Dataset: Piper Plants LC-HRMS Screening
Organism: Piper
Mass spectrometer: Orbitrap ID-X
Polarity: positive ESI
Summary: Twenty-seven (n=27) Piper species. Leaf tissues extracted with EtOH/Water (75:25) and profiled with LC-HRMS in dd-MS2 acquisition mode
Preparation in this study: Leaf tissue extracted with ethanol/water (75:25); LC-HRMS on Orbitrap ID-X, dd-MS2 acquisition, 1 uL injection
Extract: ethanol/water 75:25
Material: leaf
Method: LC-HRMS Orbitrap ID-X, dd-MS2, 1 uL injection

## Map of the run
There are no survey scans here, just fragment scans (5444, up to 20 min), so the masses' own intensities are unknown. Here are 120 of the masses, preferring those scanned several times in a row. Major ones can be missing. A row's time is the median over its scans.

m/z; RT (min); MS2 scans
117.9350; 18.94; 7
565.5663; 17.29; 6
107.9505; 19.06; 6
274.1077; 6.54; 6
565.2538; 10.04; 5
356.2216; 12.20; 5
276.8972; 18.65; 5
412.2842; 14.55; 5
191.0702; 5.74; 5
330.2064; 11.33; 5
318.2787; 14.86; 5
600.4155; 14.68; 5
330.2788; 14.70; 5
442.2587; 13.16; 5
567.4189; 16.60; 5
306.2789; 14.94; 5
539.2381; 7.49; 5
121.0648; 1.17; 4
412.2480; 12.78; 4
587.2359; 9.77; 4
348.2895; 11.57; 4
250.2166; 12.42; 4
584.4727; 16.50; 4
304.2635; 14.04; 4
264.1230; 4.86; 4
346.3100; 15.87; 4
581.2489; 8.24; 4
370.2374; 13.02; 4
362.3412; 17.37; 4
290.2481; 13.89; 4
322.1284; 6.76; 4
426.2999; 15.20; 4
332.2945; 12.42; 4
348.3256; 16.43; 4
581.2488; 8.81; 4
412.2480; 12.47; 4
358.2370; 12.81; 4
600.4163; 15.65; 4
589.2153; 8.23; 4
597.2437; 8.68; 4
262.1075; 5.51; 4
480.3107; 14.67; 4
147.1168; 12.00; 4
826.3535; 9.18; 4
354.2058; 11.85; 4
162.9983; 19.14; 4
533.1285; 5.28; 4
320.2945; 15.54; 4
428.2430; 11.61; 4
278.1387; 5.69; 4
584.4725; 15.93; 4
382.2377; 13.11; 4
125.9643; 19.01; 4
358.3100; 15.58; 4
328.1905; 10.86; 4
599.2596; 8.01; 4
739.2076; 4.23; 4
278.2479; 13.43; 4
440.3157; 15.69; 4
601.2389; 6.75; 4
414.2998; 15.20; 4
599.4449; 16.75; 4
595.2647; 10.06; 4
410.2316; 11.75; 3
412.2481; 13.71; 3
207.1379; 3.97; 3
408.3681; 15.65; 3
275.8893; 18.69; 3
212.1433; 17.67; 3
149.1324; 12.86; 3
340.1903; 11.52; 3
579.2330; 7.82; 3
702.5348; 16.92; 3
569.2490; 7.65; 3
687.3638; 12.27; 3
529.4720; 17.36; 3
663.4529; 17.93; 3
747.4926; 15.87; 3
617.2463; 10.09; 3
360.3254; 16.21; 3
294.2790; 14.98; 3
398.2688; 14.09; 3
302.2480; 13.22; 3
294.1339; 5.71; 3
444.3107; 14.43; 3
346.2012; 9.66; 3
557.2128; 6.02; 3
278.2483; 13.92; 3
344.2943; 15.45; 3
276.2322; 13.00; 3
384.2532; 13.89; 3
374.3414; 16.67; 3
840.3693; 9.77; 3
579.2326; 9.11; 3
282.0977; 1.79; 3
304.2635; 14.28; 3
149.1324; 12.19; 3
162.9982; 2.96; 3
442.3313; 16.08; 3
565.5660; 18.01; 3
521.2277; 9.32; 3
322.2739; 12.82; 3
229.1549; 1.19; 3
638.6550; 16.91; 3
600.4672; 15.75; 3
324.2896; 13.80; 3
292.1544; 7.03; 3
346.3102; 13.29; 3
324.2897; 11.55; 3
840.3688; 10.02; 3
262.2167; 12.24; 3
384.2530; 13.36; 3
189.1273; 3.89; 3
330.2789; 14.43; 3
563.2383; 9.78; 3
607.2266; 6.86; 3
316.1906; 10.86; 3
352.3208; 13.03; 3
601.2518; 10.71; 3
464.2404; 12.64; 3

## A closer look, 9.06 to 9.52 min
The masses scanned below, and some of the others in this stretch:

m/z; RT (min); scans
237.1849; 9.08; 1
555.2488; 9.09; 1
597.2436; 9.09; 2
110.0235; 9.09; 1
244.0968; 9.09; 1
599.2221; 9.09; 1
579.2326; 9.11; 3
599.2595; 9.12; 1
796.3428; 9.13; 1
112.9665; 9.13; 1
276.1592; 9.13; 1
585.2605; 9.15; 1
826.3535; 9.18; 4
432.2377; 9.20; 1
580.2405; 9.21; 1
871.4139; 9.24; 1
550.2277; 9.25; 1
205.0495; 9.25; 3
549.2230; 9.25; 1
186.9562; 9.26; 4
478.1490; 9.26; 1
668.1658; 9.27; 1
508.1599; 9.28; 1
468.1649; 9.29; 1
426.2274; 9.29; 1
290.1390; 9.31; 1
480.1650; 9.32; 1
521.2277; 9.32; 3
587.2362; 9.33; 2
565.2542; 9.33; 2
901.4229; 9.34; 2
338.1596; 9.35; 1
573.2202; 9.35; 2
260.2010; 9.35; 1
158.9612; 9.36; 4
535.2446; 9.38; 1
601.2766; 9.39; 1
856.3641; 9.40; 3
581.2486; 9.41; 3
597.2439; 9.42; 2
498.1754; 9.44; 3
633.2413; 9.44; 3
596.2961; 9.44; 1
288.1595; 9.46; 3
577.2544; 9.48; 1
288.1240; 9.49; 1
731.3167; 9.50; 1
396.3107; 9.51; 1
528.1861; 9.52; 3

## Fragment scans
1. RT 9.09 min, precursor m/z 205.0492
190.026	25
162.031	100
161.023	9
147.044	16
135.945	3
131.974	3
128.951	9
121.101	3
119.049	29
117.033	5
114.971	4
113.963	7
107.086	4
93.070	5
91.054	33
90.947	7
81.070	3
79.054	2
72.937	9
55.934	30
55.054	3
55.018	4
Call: The ion is C11H9O4+.
Peak assignments: 190.026 = C10H6O4+•; 162.031 = C9H6O3+•; 161.023 = C9H5O3+ (loss of C2H4O); 147.044 = C9H7O2+ (loss of C2H2O2); 119.049 = C8H7O+ (loss of C3H2O3); 117.033 = C8H5O+ (loss of C3H4O3); 91.054 = C7H7+ (loss of C4H2O4); 55.018 = C3H3O+ (loss of C8H6O3)

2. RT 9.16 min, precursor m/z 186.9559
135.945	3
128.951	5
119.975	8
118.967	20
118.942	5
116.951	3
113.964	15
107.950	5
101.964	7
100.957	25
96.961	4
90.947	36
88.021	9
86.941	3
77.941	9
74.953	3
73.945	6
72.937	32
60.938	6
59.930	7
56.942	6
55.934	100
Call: Reads as inorganic or metal-containing ion.

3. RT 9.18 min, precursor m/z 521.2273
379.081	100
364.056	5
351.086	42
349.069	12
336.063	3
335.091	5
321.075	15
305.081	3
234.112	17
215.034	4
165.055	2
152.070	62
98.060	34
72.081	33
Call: Ion formula probably C29H33N2O7+. Another ion of the same compound would help confirm this.
Peak assignments: 379.081 = C21H15O7+ (loss of C8H18N2); 351.086 = C20H15O6+ (loss of C9H18N2O); 349.069 = C20H13O6+ (loss of C9H20N2O); 335.091 = C20H15O5+ (loss of C9H18N2O2); 321.075 = C19H13O5+; 234.112 = C13H16NO3+; 152.070 = C8H10NO2+; 98.060 = C5H8NO+; 72.081 = C4H10N+

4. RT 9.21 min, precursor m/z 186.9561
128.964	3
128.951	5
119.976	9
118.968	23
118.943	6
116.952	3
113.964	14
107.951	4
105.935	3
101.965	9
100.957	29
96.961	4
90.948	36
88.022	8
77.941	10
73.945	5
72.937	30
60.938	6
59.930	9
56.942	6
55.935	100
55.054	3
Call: Reads as inorganic or metal-containing ion.

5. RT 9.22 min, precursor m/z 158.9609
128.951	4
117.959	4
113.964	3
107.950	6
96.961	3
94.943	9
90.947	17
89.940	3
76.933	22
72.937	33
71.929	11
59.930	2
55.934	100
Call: Reads as inorganic or metal-containing ion.

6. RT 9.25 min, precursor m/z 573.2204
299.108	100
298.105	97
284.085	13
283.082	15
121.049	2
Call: The ion is C30H34N2NaO8+. Another ion of the same compound would help confirm this.

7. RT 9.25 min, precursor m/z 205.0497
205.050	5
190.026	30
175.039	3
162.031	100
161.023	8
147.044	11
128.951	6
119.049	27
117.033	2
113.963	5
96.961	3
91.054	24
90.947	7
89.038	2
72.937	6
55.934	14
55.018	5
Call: The ion is C11H9O4+. May be an in-source fragment.
Peak assignments: 205.050 = C11H9O4+ (precursor); 190.026 = C10H6O4+•; 162.031 = C9H6O3+•; 161.023 = C9H5O3+ (loss of C2H4O); 147.044 = C9H7O2+ (loss of C2H2O2); 119.049 = C8H7O+ (loss of C3H2O3); 91.054 = C7H7+ (loss of C4H2O4); 55.018 = C3H3O+ (loss of C8H6O3)

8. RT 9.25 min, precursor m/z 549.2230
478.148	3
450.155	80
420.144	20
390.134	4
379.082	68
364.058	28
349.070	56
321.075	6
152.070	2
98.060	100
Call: Small ions: 98.060 C5H8NO+. Formula candidates: C30H33N2O8+, score 0.36. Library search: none.

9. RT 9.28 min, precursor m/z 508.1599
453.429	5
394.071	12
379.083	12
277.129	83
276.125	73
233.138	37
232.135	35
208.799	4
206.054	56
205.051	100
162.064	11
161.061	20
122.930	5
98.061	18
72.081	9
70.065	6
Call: Small ions: 72.081 C4H10N+, 70.065 C4H8N+. Formula: undetermined. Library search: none.

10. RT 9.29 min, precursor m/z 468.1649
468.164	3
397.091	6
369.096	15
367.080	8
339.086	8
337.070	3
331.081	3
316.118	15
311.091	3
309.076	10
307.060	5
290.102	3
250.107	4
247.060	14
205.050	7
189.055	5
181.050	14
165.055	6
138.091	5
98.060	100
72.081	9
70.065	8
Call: Reads as metal adduct ion.

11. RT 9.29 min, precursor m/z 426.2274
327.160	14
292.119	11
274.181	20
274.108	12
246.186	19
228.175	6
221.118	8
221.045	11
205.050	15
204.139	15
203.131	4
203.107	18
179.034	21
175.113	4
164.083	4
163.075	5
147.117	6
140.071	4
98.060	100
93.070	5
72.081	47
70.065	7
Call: Ion formula probably C25H32NO5+.
Peak assignments: 327.160 = C23H21NO+•; 228.175 = C16H22N+ (loss of C9H10O5); 205.050 = C11H9O4+; 204.139 = C13H18NO+; 203.107 = C13H15O2+; 179.034 = C9H7O4+; 163.075 = C10H11O2+; 147.117 = C11H15+; 140.071 = C7H10NO2+; 98.060 = C5H8NO+; 93.070 = C7H9+; 72.081 = C4H10N+; 70.065 = C4H8N+

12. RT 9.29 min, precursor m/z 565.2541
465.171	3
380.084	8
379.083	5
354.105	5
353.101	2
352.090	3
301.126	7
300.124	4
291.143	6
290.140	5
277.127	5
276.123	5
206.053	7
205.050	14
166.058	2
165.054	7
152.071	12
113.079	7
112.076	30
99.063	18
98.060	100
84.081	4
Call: Small ions: 152.071 C8H10NO2+, 112.076 C6H10NO+, 98.060 C5H8NO+. Formula: undetermined. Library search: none.

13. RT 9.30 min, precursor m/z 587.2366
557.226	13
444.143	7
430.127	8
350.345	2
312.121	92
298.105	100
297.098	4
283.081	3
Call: Precursor loses CH2O to 557.226. Formula candidates: C31H36N2NaO8+, score 0.31. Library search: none.

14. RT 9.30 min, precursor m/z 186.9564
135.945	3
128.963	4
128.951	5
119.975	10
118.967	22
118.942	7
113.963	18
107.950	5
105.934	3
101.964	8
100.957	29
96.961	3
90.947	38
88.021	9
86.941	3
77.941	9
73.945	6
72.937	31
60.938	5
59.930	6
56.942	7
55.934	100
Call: Reads as inorganic or metal-containing ion.

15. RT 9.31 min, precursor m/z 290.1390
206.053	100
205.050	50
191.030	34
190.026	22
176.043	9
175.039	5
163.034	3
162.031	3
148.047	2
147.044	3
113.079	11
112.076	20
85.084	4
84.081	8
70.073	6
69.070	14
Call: The ion is C16H20NO4+. Some main peaks are unassigned, so the spectrum may be mixed.

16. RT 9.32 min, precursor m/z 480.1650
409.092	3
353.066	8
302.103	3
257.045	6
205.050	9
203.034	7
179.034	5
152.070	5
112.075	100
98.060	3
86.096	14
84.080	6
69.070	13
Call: Precursor ion composition C26H26NO8+; no structure assigned.
Peak assignments: 353.066 = C19H13O7+ (loss of C7H13NO); 257.045 = C14H9O5+; 205.050 = C11H9O4+; 203.034 = C11H7O4+; 179.034 = C9H7O4+; 152.070 = C8H10NO2+; 112.075 = C6H10NO+; 86.096 = C5H12N+; 84.080 = C5H10N+; 69.070 = C5H9+

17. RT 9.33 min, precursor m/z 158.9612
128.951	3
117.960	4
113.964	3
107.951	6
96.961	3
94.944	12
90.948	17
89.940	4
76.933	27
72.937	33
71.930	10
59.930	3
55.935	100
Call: Reads as inorganic or metal-containing ion.

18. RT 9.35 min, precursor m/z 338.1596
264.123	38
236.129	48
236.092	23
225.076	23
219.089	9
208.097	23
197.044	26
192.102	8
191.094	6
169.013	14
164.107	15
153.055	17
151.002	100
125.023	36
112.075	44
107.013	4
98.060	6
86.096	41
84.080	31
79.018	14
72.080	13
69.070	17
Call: Likely formula C17H23NO6 ([M+H]+, ion C17H24NO6+).
Peak assignments: 264.123 = C14H18NO4+ (loss of C3H6O2); 225.076 = C11H13O5+ (loss of C6H11NO); 208.097 = C11H14NO3+ (loss of C6H10O3); 197.044 = C9H9O5+ (loss of C8H15NO); 192.102 = C11H14NO2+ (loss of C6H10O4); 169.013 = C7H5O5+ (loss of C10H19NO); 164.107 = C10H14NO+ (loss of C7H10O5); 153.055 = C8H9O3+ (loss of C9H15NO3); 125.023 = C6H5O3+; 112.075 = C6H10NO+; 98.060 = C5H8NO+; 86.096 = C5H12N+; 84.080 = C5H10N+; 79.018 = C5H3O+; 72.080 = C4H10N+; 69.070 = C5H9+

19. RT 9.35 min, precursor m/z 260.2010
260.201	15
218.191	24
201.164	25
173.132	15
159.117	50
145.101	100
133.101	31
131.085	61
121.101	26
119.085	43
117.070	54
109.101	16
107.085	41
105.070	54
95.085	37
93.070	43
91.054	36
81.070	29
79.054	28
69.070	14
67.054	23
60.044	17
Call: The ion is C17H26NO+.
Peak assignments: 260.201 = C17H26NO+ (precursor); 218.191 = C15H24N+ (loss of C2H2O); 201.164 = C15H21+ (loss of C2H5NO); 173.132 = C13H17+ (loss of C4H9NO); 159.117 = C12H15+ (loss of C5H11NO); 145.101 = C11H13+ (loss of C6H13NO); 133.101 = C10H13+ (loss of C7H13NO); 131.085 = C10H11+ (loss of C7H15NO); 121.101 = C9H13+ (loss of C8H13NO); 119.085 = C9H11+ (loss of C8H15NO); 117.070 = C9H9+ (loss of C8H17NO); 109.101 = C8H13+ (loss of C9H13NO); 107.085 = C8H11+ (loss of C9H15NO); 105.070 = C8H9+ (loss of C9H17NO); 95.085 = C7H11+ (loss of C10H15NO); 93.070 = C7H9+ (loss of C10H17NO); 91.054 = C7H7+ (loss of C10H19NO); 81.070 = C6H9+ (loss of C11H17NO); 79.054 = C6H7+ (loss of C11H19NO); 69.070 = C5H9+ (loss of C12H17NO); 67.054 = C5H7+ (loss of C12H19NO); 60.044 = C2H6NO+

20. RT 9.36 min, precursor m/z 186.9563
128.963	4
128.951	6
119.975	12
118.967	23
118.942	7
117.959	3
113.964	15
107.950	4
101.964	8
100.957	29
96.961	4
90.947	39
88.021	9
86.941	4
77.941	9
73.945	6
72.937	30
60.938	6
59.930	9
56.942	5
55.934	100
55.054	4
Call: Reads as inorganic or metal-containing ion.

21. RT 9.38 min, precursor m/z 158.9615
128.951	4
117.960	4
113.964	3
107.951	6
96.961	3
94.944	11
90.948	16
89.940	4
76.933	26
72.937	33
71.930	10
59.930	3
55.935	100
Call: Reads as salt cluster ion.

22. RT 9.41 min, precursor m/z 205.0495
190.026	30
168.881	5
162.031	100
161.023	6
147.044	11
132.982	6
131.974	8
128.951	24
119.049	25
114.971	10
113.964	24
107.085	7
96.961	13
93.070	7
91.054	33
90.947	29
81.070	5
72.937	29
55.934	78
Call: Ion formula probably C11H9O4+. May be an in-source fragment. Some main peaks are unassigned, so the spectrum may be mixed.

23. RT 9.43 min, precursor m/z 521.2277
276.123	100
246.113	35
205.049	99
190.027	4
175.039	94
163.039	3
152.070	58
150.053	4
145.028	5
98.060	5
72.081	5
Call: Formula candidates: C29H33N2O7+, score 0.52. The first would be C29H32N2O7 as [M+H]+. Under C29H33N2O7+: assigned product ions: 276.123 C15H18NO4+, 246.113 C14H16NO3+, 205.049 C11H9O4+, 175.039 C10H7O3+, 152.070 C8H10NO2+, 145.028 C9H5O2+, 98.060 C5H8NO+, 72.081 C4H10N+. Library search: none.

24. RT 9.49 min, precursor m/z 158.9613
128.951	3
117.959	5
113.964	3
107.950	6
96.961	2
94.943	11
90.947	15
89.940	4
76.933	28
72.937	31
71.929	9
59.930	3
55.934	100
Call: Reads as inorganic or metal-containing ion.

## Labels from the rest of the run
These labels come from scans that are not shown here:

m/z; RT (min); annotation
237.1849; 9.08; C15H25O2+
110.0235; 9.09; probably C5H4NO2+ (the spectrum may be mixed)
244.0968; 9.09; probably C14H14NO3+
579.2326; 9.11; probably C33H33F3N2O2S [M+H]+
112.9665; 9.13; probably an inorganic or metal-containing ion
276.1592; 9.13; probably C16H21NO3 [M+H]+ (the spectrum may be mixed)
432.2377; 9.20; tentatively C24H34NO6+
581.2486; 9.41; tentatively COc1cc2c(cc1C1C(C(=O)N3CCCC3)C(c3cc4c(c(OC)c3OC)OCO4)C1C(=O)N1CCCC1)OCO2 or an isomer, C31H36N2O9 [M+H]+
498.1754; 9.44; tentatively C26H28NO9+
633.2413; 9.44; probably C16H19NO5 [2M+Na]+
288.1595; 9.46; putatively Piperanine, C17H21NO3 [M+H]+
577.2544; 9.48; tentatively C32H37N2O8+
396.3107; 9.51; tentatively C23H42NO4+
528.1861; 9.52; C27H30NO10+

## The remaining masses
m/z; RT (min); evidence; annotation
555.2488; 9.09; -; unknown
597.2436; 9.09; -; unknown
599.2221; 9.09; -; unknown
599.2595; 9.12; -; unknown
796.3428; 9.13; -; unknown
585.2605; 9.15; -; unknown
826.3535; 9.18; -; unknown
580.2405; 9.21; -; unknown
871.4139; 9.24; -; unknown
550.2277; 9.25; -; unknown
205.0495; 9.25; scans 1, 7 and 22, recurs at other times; C11H9O4+ (perhaps background, or a peak's tail)
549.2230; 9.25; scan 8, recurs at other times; unknown (perhaps background, or a peak's tail)
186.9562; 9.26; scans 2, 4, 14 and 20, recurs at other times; probably an inorganic or metal-containing ion (perhaps background, or a peak's tail)
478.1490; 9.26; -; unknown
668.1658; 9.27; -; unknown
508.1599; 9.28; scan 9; unknown
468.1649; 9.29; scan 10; probably a metal adduct ion
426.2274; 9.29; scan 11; tentatively C25H32NO5+
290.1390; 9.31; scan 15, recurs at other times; probably C16H20NO4+ (the spectrum may be mixed) (perhaps background, or a peak's tail)
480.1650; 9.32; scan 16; C26H26NO8+
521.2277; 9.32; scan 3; tentatively C29H33N2O7+
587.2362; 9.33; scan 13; unknown
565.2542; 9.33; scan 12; unknown
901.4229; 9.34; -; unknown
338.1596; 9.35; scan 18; probably C17H23NO6 [M+H]+
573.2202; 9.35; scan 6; probably C30H34N2NaO8+
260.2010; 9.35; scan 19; C17H26NO+
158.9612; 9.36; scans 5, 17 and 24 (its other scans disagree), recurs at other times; probably an inorganic or metal-containing ion (perhaps background, or a peak's tail)
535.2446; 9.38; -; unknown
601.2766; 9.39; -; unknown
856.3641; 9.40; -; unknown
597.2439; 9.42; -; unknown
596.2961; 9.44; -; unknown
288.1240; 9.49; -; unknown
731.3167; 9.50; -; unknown